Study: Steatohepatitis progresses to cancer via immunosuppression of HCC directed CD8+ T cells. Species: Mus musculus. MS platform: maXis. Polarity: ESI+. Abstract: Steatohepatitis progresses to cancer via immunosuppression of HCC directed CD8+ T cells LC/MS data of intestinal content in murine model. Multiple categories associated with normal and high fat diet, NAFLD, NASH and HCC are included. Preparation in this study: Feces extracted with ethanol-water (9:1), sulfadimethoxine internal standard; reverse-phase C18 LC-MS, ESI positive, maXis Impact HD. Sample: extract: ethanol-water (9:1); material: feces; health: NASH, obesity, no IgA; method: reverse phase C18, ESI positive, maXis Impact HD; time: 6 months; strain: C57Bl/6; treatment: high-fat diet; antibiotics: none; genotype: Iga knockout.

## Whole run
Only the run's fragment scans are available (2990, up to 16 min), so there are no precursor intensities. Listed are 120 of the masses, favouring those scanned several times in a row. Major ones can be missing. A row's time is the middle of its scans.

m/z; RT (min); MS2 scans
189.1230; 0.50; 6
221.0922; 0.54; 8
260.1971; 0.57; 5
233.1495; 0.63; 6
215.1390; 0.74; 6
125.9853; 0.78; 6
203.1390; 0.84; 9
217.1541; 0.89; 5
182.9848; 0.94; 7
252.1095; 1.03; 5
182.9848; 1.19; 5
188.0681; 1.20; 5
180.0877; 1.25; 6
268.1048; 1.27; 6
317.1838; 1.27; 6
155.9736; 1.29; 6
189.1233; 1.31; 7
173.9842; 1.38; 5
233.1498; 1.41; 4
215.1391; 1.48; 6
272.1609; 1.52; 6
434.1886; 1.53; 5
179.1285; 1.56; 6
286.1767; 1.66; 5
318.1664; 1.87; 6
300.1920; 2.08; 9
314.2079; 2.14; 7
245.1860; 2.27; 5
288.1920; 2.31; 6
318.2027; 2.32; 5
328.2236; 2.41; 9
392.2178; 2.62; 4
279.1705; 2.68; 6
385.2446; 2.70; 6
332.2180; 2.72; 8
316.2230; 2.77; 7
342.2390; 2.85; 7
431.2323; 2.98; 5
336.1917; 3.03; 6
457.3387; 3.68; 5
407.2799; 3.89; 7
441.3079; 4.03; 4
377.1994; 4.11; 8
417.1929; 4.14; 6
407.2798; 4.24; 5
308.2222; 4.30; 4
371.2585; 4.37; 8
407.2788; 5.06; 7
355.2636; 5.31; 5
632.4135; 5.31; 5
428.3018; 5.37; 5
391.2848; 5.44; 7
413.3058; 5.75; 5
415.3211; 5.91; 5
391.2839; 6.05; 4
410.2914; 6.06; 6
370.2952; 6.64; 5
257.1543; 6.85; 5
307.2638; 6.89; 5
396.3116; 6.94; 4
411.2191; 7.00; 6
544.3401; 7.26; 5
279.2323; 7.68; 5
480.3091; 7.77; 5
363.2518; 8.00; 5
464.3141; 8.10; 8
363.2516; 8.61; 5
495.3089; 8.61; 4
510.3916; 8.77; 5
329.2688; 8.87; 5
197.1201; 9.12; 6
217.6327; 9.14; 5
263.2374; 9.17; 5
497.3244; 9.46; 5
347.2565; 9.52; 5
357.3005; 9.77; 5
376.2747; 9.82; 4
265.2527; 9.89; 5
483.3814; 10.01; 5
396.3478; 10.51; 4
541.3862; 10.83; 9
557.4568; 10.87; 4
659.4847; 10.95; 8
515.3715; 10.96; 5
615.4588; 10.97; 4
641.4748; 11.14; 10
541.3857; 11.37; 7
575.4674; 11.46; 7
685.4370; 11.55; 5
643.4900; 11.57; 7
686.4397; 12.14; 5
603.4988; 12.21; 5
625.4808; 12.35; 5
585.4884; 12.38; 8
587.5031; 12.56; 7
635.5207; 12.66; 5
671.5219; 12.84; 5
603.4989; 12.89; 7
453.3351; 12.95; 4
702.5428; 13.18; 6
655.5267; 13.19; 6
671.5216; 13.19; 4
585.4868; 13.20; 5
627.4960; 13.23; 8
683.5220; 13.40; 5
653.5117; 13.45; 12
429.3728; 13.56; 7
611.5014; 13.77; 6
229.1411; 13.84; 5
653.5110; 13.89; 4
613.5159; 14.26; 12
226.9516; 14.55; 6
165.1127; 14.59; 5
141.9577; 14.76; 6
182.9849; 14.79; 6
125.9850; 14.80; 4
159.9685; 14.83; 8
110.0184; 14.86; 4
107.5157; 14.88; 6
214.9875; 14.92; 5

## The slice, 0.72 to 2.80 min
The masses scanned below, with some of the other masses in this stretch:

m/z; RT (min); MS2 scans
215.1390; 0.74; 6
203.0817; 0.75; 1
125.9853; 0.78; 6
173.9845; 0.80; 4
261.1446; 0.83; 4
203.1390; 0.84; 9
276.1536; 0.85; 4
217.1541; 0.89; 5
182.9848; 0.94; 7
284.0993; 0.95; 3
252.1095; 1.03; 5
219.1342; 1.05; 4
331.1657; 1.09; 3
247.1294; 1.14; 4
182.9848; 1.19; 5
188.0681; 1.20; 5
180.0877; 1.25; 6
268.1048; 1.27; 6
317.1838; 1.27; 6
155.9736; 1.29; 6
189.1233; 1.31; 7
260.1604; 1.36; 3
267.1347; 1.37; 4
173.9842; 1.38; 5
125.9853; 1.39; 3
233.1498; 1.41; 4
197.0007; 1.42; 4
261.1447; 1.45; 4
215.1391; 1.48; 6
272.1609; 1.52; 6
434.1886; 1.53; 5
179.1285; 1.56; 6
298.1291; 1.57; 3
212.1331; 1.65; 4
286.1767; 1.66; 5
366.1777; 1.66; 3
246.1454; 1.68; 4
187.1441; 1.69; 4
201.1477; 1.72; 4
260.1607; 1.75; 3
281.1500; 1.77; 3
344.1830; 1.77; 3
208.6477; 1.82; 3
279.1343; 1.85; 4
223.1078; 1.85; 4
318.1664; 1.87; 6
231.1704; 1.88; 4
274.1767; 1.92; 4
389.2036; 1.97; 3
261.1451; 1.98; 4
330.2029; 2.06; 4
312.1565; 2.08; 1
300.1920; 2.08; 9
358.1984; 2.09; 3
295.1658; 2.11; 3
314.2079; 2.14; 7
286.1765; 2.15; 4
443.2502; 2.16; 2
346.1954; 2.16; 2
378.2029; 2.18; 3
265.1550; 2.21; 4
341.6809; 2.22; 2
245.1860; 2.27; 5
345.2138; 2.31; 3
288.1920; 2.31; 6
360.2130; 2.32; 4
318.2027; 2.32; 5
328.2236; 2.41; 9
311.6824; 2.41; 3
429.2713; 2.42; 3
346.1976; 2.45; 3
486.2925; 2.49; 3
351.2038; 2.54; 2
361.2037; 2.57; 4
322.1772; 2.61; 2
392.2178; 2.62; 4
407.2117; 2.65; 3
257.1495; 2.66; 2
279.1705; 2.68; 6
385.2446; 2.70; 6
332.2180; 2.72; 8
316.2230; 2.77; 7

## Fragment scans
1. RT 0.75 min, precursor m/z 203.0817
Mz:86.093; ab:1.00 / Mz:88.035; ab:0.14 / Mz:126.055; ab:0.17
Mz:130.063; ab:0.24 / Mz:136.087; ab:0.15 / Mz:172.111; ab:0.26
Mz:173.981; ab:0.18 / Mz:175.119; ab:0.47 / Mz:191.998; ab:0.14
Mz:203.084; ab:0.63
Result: No formula scored well. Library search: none.

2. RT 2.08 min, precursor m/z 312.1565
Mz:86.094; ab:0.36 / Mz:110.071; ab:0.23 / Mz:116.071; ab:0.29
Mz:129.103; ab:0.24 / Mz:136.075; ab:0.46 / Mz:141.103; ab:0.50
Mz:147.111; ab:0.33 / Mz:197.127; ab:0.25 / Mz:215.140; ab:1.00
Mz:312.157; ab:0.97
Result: Low-mass fragments fit 136.075 C8H10NO+, 116.071 C5H10NO2+, 110.071 C5H8N3+. No formula scored well. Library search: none.

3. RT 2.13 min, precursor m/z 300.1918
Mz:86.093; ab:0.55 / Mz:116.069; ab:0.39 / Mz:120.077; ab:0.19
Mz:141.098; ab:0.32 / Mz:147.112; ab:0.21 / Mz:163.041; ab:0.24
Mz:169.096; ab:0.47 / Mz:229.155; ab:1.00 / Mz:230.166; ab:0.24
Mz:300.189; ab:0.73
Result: Low-mass fragments fit 147.112 C6H15N2O2+. No formula scored well. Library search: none.

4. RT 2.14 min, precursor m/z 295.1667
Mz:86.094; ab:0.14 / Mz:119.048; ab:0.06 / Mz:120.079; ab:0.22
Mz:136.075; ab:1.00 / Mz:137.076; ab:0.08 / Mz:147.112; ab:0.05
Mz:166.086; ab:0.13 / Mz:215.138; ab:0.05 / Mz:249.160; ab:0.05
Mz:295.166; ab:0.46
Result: C15H23N2O4+; most likely C15H22N2O4 as [M+H]+. No structure assigned. Estimated probability 0.96.
Ranked candidates for C15H22N2O4 [M+H]+:
- H-Tyr-Ile-OH, CCC(C)C(NC(=O)C(N)Cc1ccc(O)cc1)C(=O)O, p=0.14
- H-Tyr-Leu-OH, CC(C)CC(NC(=O)C(N)Cc1ccc(O)cc1)C(=O)O, p=0.13
- not listed, p=0.73
Peaks:
- 295.166: C15H23N2O4+ (precursor)
- 249.160: C14H21N2O2+ (loss of CH2O2)
- 215.138: C10H19N2O3+ (loss of C5H4O)
- 166.086: C9H12NO2+
- 147.112: C6H15N2O2+
- 136.075: C8H10NO+
- 119.048: C8H7O+

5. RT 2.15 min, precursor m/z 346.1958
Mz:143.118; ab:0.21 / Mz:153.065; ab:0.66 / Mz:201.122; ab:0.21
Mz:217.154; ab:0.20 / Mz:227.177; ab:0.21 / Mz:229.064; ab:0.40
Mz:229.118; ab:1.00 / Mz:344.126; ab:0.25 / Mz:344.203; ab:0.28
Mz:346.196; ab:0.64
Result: Tentative composition C15H28N3O6+. A better scan would help confirm this. Estimated probability 0.70.
Ranked candidates for C15H27N3O6 [M+H]+:
- Val-Asp-Ile, CCC(C)C(NC(=O)C(CC(=O)O)NC(=O)C(N)C(C)C)C(=O)O, p=0.06
- Leu-Asp-Val, CC(C)CC(N)C(=O)NC(CC(=O)O)C(=O)NC(C(=O)O)C(C)C, p=0.06
- Val-Asp-Leu, CC(C)CC(NC(=O)C(CC(=O)O)NC(=O)C(N)C(C)C)C(=O)O, p=0.05
- Ile-Asp-Val, CCC(C)C(N)C(=O)NC(CC(=O)O)C(=O)NC(C(=O)O)C(C)C, p=0.04
- not listed, p=0.79
Peaks:
- 346.196: C15H28N3O6+ (precursor)
- 229.118: C10H17N2O4+
- 217.154: C10H21N2O3+
- 201.122: C9H17N2O3+
- 153.065: C7H9N2O2+
- 143.118: C7H15N2O+

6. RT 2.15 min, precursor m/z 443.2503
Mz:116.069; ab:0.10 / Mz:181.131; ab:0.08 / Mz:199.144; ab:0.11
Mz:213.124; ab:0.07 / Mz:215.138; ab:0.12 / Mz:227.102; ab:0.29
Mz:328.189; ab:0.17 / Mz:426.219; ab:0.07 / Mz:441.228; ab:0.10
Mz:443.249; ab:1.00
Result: C20H35N4O7+; most likely C20H34N4O7 as [M+H]+. No structure assigned. Estimated probability 0.77.
Peaks:
- 443.249: C20H35N4O7+ (precursor)
- 328.189: C18H24N4O2+•
- 227.102: C10H15N2O4+
- 215.138: C10H19N2O3+
- 213.124: C10H17N2O3+
- 199.144: C10H19N2O2+

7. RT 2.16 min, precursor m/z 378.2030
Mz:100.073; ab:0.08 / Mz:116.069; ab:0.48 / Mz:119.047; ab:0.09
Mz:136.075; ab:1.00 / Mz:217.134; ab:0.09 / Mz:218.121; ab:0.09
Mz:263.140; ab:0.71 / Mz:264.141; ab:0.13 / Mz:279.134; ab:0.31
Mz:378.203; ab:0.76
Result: C19H28N3O5+; most likely C19H27N3O5 as [M+H]+. No structure assigned. A better scan would help confirm this. Estimated probability 0.77.
Ranked candidates for C19H27N3O5 [M+H]+:
- Val-Tyr-Pro, CC(C)C(N)C(=O)NC(Cc1ccc(O)cc1)C(=O)N1CCCC1C(=O)O, p=0.24
- Tyr-Val-Pro, CC(C)C(NC(=O)C(N)Cc1ccc(O)cc1)C(=O)N1CCCC1C(=O)O, p=0.16
- not listed, p=0.60
Peaks:
- 378.203: C19H28N3O5+ (precursor)
- 279.134: C14H19N2O4+ (loss of C5H9NO)
- 263.140: C14H19N2O3+
- 217.134: C13H17N2O+
- 136.075: C8H10NO+

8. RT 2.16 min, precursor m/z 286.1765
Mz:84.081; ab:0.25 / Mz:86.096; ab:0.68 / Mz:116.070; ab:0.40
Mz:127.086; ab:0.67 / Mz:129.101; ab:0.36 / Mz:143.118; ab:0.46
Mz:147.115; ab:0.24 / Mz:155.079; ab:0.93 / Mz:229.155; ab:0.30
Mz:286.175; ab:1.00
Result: C13H24N3O4+; most likely C13H23N3O4 as [M+H]+. No structure assigned. A better scan would help confirm this. Estimated probability 0.89.
Peaks:
- 286.175: C13H24N3O4+ (precursor)
- 229.155: C11H21N2O3+ (loss of C2H3NO)
- 143.118: C7H15N2O+
- 129.101: C6H13N2O+
- 127.086: C6H11N2O+
- 116.070: C5H10NO2+
- 86.096: C5H12N+
- 84.081: C5H10N+

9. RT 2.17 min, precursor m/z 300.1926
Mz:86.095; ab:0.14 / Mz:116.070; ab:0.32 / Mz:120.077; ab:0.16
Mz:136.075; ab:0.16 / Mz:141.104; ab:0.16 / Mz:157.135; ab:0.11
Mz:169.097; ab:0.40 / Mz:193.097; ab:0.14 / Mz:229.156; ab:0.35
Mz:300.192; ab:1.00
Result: C14H26N3O4+; most likely C14H25N3O4 as [M+H]+. No structure assigned. A better scan would help confirm this. Estimated probability 0.80.
Ranked candidates for C14H25N3O4 [M+H]+:
- Leu-Ala-Pro, CC(C)CC(N)C(=O)NC(C)C(=O)N1CCCC1C(=O)O, p=0.15
- Ile-Ala-Pro, CCC(C)C(N)C(=O)NC(C)C(=O)N1CCCC1C(=O)O, p=0.14
- Ala-Leu-Pro, CC(C)CC(NC(=O)C(C)N)C(=O)N1CCCC1C(=O)O, p=0.09
- Ala-Ile-Pro, CCC(C)C(NC(=O)C(C)N)C(=O)N1CCCC1C(=O)O, p=0.09
- not listed, p=0.53
Peaks:
- 300.192: C14H26N3O4+ (precursor)
- 229.156: C14H19N3+•
- 169.097: C8H13N2O2+
- 136.075: C8H10NO+
- 116.070: C5H10NO2+

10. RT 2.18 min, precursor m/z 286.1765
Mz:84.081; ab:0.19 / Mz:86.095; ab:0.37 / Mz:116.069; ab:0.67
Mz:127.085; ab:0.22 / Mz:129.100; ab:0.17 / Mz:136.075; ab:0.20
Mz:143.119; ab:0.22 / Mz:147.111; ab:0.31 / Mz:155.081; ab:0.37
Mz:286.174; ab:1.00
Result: C13H24N3O4+; most likely C13H23N3O4 as [M+H]+. No structure assigned.

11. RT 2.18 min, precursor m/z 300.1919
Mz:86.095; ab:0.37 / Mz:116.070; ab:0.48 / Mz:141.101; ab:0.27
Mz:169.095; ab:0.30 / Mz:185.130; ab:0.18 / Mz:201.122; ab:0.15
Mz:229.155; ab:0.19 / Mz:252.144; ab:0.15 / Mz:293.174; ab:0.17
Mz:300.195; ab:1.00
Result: Low-mass fragments fit 116.070 C5H10NO2+. No formula scored well. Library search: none.

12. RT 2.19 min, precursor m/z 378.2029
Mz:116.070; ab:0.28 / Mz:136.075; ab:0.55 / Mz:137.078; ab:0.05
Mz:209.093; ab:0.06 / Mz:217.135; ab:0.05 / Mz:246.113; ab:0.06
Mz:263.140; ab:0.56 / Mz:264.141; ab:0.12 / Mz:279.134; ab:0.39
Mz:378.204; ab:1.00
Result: Tentative formulas, best first: C19H28N3O5+, score 0.70. Top candidate: [M+H]+ of C19H27N3O5. Assuming C19H28N3O5+: assigned ions: 279.134 C14H19N2O4+, 136.075 C8H10NO+, 116.070 C5H10NO2+. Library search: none.

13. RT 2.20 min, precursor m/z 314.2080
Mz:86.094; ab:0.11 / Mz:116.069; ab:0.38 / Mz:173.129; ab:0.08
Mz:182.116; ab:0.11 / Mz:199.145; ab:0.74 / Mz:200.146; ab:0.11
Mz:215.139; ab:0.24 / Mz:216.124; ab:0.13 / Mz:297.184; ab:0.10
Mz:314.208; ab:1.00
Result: C15H28N3O4+; most likely C15H27N3O4 as [M+H]+. No structure assigned. A better scan would help confirm this. Estimated probability 0.76.
Ranked candidates for C15H27N3O4 [M+H]+:
- Val-Val-Pro, CC(C)C(N)C(=O)NC(C(=O)N1CCCC1C(=O)O)C(C)C, p=0.10
- not listed, p=0.90
Peaks:
- 314.208: C15H28N3O4+ (precursor)
- 215.139: C10H19N2O3+ (loss of C5H9NO)
- 199.145: C10H19N2O2+
- 182.116: C10H16NO2+
- 173.129: C8H17N2O2+

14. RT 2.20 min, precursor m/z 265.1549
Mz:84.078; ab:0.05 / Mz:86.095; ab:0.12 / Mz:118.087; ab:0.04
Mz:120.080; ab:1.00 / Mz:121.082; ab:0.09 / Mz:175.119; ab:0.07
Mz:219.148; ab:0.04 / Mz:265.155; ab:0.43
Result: C14H21N2O3+; most likely C14H20N2O3 as [M+H]+. No structure assigned. A better scan would help confirm this. Estimated probability 0.86.
Ranked candidates for C14H20N2O3 [M+H]+:
- Phenylalanylvaline, CC(C)C(NC(=O)C(N)Cc1ccccc1)C(=O)O, p=0.12
- not listed, p=0.88
Peaks:
- 265.155: C14H21N2O3+ (precursor)
- 120.080: C8H10N+

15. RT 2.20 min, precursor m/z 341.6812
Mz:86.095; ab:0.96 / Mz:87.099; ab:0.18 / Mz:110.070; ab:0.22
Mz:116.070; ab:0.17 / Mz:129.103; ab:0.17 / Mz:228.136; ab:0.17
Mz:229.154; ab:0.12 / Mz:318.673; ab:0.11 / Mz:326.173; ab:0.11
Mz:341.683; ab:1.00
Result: Low-mass fragments fit 129.103 C6H13N2O+, 116.070 C5H10NO2+, 110.070 C5H8N3+. No formula scored well. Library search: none.

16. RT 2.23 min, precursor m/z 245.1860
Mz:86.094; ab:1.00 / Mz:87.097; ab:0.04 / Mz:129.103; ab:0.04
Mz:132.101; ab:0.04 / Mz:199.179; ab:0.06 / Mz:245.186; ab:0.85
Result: Composition C12H25N2O3+; not identified further. A better scan would help confirm this. Some main peaks are unassigned, so the spectrum may be mixed.

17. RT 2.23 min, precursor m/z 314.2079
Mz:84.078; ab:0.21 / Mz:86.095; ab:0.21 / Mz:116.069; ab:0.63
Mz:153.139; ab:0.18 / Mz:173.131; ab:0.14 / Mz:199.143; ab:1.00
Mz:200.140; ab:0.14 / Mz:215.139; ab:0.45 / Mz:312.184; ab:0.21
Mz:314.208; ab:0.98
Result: C15H28N3O4+; most likely C15H27N3O4 as [M+H]+. No structure assigned. A better scan would help confirm this. Estimated probability 0.76.
Ranked candidates for C15H27N3O4 [M+H]+:
- Val-Val-Pro, CC(C)C(N)C(=O)NC(C(=O)N1CCCC1C(=O)O)C(C)C, p=0.10
- not listed, p=0.90
Peaks:
- 314.208: C15H28N3O4+ (precursor)
- 215.139: C10H19N2O3+ (loss of C5H9NO)
- 199.143: C10H19N2O2+
- 173.131: C13H17+
- 153.139: C9H17N2+
- 116.069: C5H10NO2+

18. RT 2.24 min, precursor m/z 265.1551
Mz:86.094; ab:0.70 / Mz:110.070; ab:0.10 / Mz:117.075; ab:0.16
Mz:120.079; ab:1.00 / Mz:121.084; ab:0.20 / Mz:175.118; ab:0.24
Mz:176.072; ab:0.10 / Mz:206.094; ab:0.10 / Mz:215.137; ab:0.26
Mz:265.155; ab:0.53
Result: C14H21N2O3+; most likely C14H20N2O3 as [M+H]+. No structure assigned.

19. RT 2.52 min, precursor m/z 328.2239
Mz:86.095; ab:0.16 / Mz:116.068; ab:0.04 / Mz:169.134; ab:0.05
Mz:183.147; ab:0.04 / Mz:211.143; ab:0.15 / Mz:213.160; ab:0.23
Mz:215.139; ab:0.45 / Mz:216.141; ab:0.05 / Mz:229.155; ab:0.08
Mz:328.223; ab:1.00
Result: Tentatively Ile-Pro-Val, CCC(C)C(N)C(=O)N1CCCC1C(=O)NC(C(=O)O)C(C)C or a related isomer (C16H29N3O4, [M+H]+). Estimated probability 0.51.
Ranked candidates for C16H29N3O4 [M+H]+:
- Ile-Pro-Val, CCC(C)C(N)C(=O)N1CCCC1C(=O)NC(C(=O)O)C(C)C, p=0.14
- Leu-Pro-Val, CC(C)CC(N)C(=O)N1CCCC1C(=O)NC(C(=O)O)C(C)C, p=0.06
- Leu-Val-Pro, CC(C)CC(N)C(=O)NC(C(=O)N1CCCC1C(=O)O)C(C)C, p=0.03
- not listed, p=0.77
Peaks:
- 328.223: C16H30N3O4+ (precursor)
- 215.139: C10H19N2O3+
- 213.160: C11H21N2O2+
- 211.143: C11H19N2O2+
- 169.134: C9H17N2O+

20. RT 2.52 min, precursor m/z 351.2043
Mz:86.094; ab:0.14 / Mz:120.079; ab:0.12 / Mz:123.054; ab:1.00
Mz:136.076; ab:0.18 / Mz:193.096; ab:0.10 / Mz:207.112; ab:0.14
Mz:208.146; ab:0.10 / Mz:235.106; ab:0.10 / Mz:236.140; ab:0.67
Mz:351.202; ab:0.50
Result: Tentative composition C17H27N4O4+. Estimated probability 0.54.
Peaks:
- 351.202: C17H27N4O4+ (precursor)
- 236.140: C12H18N3O2+
- 207.112: C11H15N2O2+
- 193.096: C10H13N2O2+
- 136.076: C8H10NO+
- 123.054: C6H7N2O+

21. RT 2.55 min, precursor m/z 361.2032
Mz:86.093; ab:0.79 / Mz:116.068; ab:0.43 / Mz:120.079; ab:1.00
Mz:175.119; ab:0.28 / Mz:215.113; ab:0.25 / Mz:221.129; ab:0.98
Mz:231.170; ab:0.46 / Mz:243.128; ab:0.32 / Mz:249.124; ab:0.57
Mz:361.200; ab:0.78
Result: No formula scored well. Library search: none.

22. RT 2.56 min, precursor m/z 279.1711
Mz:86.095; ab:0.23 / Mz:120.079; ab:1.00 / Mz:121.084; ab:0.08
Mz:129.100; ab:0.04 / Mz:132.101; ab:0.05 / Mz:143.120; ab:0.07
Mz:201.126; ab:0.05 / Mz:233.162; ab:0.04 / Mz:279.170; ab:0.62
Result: Composition C15H23N2O3+; not identified further. A better scan would help confirm this.

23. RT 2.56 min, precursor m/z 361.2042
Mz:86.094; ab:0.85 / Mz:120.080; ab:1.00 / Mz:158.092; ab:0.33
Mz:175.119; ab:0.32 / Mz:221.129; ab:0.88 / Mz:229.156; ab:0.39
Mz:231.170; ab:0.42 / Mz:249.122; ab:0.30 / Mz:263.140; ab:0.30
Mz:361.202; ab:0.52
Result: Low-mass fragments fit 120.080 C8H10N+. No formula scored well. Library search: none.

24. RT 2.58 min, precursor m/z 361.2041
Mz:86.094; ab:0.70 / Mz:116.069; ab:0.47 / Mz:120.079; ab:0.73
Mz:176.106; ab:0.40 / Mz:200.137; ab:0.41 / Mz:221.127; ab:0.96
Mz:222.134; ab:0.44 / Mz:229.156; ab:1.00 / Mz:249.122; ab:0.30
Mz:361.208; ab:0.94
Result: No formula scored well. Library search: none.

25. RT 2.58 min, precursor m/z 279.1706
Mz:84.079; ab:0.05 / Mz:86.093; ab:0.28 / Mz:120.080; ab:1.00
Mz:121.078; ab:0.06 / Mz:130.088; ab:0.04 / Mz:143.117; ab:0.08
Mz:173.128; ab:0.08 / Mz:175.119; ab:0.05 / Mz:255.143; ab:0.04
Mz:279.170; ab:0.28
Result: Tentatively Phenylalanylisoleucine, CCC(C)C(NC(=O)C(N)Cc1ccccc1)C(=O)O or a related isomer (C15H22N2O3, [M+H]+). Estimated probability 0.58.
Peaks:
- 279.170: C15H23N2O3+ (precursor)
- 173.128: C8H17N2O2+
- 143.117: C7H15N2O+
- 120.080: C8H10N+

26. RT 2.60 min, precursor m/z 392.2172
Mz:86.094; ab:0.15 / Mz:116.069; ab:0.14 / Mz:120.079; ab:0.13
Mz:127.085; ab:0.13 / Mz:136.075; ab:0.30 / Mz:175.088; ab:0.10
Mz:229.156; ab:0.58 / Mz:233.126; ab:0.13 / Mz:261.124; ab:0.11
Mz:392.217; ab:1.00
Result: C20H30N3O5+; most likely C20H29N3O5 as [M+H]+. No structure assigned. Estimated probability 0.75.
Ranked candidates for C20H29N3O5 [M+H]+:
- Tyr-Pro-Ile, CCC(C)C(NC(=O)C1CCCN1C(=O)C(N)Cc1ccc(O)cc1)C(=O)O, p=0.08
- Tyr-Pro-Leu, CC(C)CC(NC(=O)C1CCCN1C(=O)C(N)Cc1ccc(O)cc1)C(=O)O, p=0.07
- not listed, p=0.85
Peaks:
- 392.217: C20H30N3O5+ (precursor)
- 261.124: C17H15N3+•
- 229.156: C14H19N3+•
- 136.075: C8H10NO+

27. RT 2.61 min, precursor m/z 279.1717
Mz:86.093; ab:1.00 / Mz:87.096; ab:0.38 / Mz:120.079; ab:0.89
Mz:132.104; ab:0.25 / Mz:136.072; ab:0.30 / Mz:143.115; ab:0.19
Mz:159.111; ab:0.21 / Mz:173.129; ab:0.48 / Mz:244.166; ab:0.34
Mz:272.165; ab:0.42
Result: Composition C15H23N2O3+; not identified further. A better scan would help confirm this. Some main peaks are unassigned, so the spectrum may be mixed.

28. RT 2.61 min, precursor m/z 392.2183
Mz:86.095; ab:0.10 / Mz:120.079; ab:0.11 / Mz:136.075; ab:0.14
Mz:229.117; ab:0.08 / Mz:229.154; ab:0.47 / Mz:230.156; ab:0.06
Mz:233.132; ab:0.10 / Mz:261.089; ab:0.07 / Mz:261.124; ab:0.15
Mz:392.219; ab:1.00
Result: Tentatively Tyr-Pro-Ile, CCC(C)C(NC(=O)C1CCCN1C(=O)C(N)Cc1ccc(O)cc1)C(=O)O or a related isomer (C20H29N3O5, [M+H]+). Estimated probability 0.50.
Ranked candidates for C20H29N3O5 [M+H]+:
- Tyr-Pro-Ile, CCC(C)C(NC(=O)C1CCCN1C(=O)C(N)Cc1ccc(O)cc1)C(=O)O, p=0.08
- Tyr-Pro-Leu, CC(C)CC(NC(=O)C1CCCN1C(=O)C(N)Cc1ccc(O)cc1)C(=O)O, p=0.07
- not listed, p=0.85
Peaks:
- 392.219: C20H30N3O5+ (precursor)
- 261.124: C17H15N3+•
- 233.132: C18H17+
- 229.154: C11H21N2O3+
- 229.117: C10H17N2O4+
- 136.075: C8H10NO+

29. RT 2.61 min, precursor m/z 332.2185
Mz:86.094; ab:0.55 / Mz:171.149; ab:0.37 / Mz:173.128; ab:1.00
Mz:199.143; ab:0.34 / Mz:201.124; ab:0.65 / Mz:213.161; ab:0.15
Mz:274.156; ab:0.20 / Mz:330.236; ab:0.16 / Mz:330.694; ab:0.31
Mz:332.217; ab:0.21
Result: C15H30N3O5+; most likely C15H29N3O5 as [M+H]+. No structure assigned. A better scan would help confirm this. Estimated probability 0.91.
Peaks:
- 332.217: C15H30N3O5+ (precursor)
- 201.124: C9H17N2O3+
- 199.143: C10H19N2O2+
- 173.128: C8H17N2O2+
- 171.149: C9H19N2O+

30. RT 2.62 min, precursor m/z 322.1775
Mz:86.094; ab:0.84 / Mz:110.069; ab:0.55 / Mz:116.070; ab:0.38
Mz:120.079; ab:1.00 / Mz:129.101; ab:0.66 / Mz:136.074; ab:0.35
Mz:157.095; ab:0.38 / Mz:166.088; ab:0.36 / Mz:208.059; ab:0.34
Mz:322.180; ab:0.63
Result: Low-mass fragments fit 116.070 C5H10NO2+. No formula scored well. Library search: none.

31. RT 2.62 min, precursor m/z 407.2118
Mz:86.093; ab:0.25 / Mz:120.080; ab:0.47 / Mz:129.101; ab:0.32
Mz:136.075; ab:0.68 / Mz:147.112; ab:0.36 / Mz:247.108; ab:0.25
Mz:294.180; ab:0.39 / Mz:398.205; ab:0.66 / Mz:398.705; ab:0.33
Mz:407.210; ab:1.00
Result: No formula scored well. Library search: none.

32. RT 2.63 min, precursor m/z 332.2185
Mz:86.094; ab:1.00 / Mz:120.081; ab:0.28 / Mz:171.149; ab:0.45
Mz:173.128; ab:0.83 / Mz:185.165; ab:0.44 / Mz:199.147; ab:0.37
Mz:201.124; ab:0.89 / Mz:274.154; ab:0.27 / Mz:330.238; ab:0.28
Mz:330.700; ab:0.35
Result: Composition C15H30N3O5+; not identified further. A better scan would help confirm this.

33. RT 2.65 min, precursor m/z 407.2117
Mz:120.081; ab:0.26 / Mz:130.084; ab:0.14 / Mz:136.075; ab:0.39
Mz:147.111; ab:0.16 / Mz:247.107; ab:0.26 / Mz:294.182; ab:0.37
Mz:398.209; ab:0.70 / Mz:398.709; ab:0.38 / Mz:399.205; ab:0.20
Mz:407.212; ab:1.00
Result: Low-mass fragments fit 120.081 C8H10N+. No formula scored well. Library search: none.

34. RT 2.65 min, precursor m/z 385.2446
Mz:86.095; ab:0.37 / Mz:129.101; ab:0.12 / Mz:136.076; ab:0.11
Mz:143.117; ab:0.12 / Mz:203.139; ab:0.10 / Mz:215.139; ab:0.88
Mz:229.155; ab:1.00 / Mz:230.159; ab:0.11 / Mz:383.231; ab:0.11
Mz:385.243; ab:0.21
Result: Composition C18H33N4O5+; not identified further. A better scan would help confirm this.

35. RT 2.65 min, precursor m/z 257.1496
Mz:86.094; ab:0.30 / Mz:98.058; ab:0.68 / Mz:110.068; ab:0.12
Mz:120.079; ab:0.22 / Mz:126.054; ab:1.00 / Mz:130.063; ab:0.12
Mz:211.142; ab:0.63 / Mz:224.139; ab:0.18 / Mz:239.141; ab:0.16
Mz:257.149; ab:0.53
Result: Composition C12H21N2O4+; not identified further.

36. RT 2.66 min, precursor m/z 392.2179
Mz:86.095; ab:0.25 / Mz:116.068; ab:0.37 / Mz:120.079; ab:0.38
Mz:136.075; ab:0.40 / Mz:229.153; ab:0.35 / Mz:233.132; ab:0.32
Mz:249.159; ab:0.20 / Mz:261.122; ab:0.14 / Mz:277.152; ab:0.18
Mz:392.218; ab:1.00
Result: Tentative composition C20H30N3O5+.

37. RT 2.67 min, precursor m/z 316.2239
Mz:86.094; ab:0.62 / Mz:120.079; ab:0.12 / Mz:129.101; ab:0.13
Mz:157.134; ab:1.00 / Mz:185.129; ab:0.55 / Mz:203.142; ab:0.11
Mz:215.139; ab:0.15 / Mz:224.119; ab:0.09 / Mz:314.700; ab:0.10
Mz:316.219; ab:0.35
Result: C15H30N3O4+; most likely C15H29N3O4 as [M+H]+. No structure assigned. A better scan would help confirm this. Estimated probability 0.88.
Peaks:
- 316.219: C15H30N3O4+ (precursor)
- 215.139: C10H19N2O3+
- 203.142: C14H19O+
- 157.134: C8H17N2O+
- 129.101: C6H13N2O+

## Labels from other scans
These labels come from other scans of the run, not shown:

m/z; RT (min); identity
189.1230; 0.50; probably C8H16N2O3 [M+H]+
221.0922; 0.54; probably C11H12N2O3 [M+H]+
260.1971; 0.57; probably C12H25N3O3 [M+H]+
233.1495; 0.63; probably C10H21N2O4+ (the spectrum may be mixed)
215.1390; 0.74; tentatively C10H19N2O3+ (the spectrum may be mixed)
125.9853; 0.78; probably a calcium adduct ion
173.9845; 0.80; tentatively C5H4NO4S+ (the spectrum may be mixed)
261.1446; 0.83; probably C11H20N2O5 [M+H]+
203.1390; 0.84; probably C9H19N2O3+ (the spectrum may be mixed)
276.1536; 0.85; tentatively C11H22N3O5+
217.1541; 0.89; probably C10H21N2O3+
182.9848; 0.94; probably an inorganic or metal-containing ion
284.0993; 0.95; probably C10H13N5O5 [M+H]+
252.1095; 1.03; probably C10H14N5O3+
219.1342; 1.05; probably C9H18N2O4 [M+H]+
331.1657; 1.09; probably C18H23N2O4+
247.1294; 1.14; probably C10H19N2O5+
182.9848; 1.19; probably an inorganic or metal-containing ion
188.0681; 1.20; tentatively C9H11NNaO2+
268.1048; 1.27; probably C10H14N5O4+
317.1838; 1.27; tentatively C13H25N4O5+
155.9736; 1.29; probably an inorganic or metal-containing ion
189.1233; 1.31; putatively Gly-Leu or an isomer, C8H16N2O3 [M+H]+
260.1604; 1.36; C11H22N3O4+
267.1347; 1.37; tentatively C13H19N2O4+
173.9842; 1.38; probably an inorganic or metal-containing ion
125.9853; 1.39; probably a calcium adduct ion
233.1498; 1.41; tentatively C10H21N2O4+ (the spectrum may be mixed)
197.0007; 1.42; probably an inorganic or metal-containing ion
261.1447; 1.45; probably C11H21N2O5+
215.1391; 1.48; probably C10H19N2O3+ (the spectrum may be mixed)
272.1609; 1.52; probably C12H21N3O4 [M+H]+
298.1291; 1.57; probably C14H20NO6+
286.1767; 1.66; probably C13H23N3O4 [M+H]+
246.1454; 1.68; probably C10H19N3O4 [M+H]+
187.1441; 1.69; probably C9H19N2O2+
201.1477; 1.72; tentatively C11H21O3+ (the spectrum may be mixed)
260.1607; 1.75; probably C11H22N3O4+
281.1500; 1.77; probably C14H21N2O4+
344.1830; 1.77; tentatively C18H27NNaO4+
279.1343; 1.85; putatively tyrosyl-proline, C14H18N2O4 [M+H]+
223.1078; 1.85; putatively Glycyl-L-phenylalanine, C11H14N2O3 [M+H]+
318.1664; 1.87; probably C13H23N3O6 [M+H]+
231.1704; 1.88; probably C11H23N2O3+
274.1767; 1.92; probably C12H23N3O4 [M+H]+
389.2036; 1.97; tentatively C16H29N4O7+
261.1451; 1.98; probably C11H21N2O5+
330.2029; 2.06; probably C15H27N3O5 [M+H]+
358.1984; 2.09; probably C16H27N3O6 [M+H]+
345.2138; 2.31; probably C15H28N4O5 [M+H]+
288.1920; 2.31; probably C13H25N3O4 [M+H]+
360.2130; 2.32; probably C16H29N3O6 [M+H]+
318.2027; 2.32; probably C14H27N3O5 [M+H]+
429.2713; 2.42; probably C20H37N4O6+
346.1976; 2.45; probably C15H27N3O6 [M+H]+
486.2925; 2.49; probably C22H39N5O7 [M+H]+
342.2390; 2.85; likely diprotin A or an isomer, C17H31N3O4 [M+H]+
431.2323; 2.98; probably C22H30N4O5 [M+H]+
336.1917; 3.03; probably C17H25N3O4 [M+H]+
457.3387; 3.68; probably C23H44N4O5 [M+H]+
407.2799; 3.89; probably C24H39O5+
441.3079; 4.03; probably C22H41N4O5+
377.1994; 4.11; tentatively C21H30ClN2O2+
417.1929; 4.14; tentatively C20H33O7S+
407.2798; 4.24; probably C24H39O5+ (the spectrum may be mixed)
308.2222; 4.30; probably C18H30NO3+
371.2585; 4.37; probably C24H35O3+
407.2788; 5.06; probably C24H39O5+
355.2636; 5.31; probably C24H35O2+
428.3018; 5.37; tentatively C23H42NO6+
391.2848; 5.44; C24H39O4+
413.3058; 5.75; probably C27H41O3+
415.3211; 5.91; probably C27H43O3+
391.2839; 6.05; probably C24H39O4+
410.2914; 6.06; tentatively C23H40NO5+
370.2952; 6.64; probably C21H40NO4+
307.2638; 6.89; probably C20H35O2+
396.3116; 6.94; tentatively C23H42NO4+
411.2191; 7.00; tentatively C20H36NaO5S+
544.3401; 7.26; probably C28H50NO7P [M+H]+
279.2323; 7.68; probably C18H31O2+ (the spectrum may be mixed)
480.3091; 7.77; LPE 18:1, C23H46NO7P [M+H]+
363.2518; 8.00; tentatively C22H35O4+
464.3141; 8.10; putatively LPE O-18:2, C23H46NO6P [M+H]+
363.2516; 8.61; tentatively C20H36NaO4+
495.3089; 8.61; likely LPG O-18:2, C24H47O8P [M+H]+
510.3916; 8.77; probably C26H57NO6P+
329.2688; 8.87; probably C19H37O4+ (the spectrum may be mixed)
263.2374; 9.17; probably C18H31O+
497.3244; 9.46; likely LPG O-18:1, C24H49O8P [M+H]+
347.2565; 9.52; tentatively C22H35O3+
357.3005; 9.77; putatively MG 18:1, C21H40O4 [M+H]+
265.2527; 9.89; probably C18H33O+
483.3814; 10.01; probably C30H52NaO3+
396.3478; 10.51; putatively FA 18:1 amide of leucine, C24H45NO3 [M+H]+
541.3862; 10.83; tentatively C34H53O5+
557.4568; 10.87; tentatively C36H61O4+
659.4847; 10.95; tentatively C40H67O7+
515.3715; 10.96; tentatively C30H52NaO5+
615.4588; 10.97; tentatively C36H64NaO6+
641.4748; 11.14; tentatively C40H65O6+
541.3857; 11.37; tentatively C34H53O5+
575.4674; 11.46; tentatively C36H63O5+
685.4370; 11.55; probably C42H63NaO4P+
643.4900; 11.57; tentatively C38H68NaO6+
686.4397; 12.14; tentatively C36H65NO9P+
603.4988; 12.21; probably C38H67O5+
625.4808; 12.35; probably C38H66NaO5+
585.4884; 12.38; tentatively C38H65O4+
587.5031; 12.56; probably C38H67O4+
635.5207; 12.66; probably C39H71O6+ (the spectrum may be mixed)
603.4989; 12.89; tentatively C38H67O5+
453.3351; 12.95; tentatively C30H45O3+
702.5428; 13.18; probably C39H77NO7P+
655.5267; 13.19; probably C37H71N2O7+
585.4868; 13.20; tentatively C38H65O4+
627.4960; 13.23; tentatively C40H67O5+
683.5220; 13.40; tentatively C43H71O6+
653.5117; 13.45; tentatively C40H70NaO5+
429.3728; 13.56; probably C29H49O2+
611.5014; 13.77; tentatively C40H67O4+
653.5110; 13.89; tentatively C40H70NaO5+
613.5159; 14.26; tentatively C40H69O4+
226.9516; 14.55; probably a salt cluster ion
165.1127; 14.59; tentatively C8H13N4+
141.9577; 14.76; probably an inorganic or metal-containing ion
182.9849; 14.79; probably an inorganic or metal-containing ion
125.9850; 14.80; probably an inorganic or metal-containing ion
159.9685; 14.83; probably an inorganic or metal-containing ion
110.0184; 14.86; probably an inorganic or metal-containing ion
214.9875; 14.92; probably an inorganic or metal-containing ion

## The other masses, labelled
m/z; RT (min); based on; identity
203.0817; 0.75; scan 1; not assigned
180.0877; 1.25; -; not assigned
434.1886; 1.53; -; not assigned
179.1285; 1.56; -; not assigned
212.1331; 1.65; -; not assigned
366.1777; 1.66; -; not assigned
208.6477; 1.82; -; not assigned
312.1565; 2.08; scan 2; not assigned
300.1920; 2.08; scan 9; probably C14H25N3O4 [M+H]+
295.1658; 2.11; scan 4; probably C15H22N2O4 [M+H]+
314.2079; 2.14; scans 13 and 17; probably C15H27N3O4 [M+H]+
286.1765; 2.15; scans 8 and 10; probably C13H23N3O4 [M+H]+
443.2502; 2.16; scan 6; probably C20H34N4O7 [M+H]+
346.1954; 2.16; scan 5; tentatively C15H28N3O6+
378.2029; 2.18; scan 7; probably C19H27N3O5 [M+H]+
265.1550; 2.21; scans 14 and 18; probably C14H20N2O3 [M+H]+
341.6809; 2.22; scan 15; not assigned
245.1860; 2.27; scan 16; probably C12H25N2O3+ (the spectrum may be mixed)
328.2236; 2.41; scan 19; tentatively Ile-Pro-Val or an isomer, C16H29N3O4 [M+H]+
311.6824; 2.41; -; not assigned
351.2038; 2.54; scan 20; tentatively C17H27N4O4+
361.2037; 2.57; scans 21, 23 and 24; not assigned
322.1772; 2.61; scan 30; not assigned
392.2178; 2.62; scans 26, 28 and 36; tentatively Tyr-Pro-Ile or an isomer, C20H29N3O5 [M+H]+
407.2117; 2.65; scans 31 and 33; not assigned
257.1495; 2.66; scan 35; probably C12H21N2O4+
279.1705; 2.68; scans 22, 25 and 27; tentatively Phenylalanylisoleucine or an isomer, C15H22N2O3 [M+H]+
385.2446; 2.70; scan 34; probably C18H33N4O5+
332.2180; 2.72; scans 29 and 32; probably C15H29N3O5 [M+H]+
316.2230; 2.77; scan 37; probably C15H29N3O4 [M+H]+
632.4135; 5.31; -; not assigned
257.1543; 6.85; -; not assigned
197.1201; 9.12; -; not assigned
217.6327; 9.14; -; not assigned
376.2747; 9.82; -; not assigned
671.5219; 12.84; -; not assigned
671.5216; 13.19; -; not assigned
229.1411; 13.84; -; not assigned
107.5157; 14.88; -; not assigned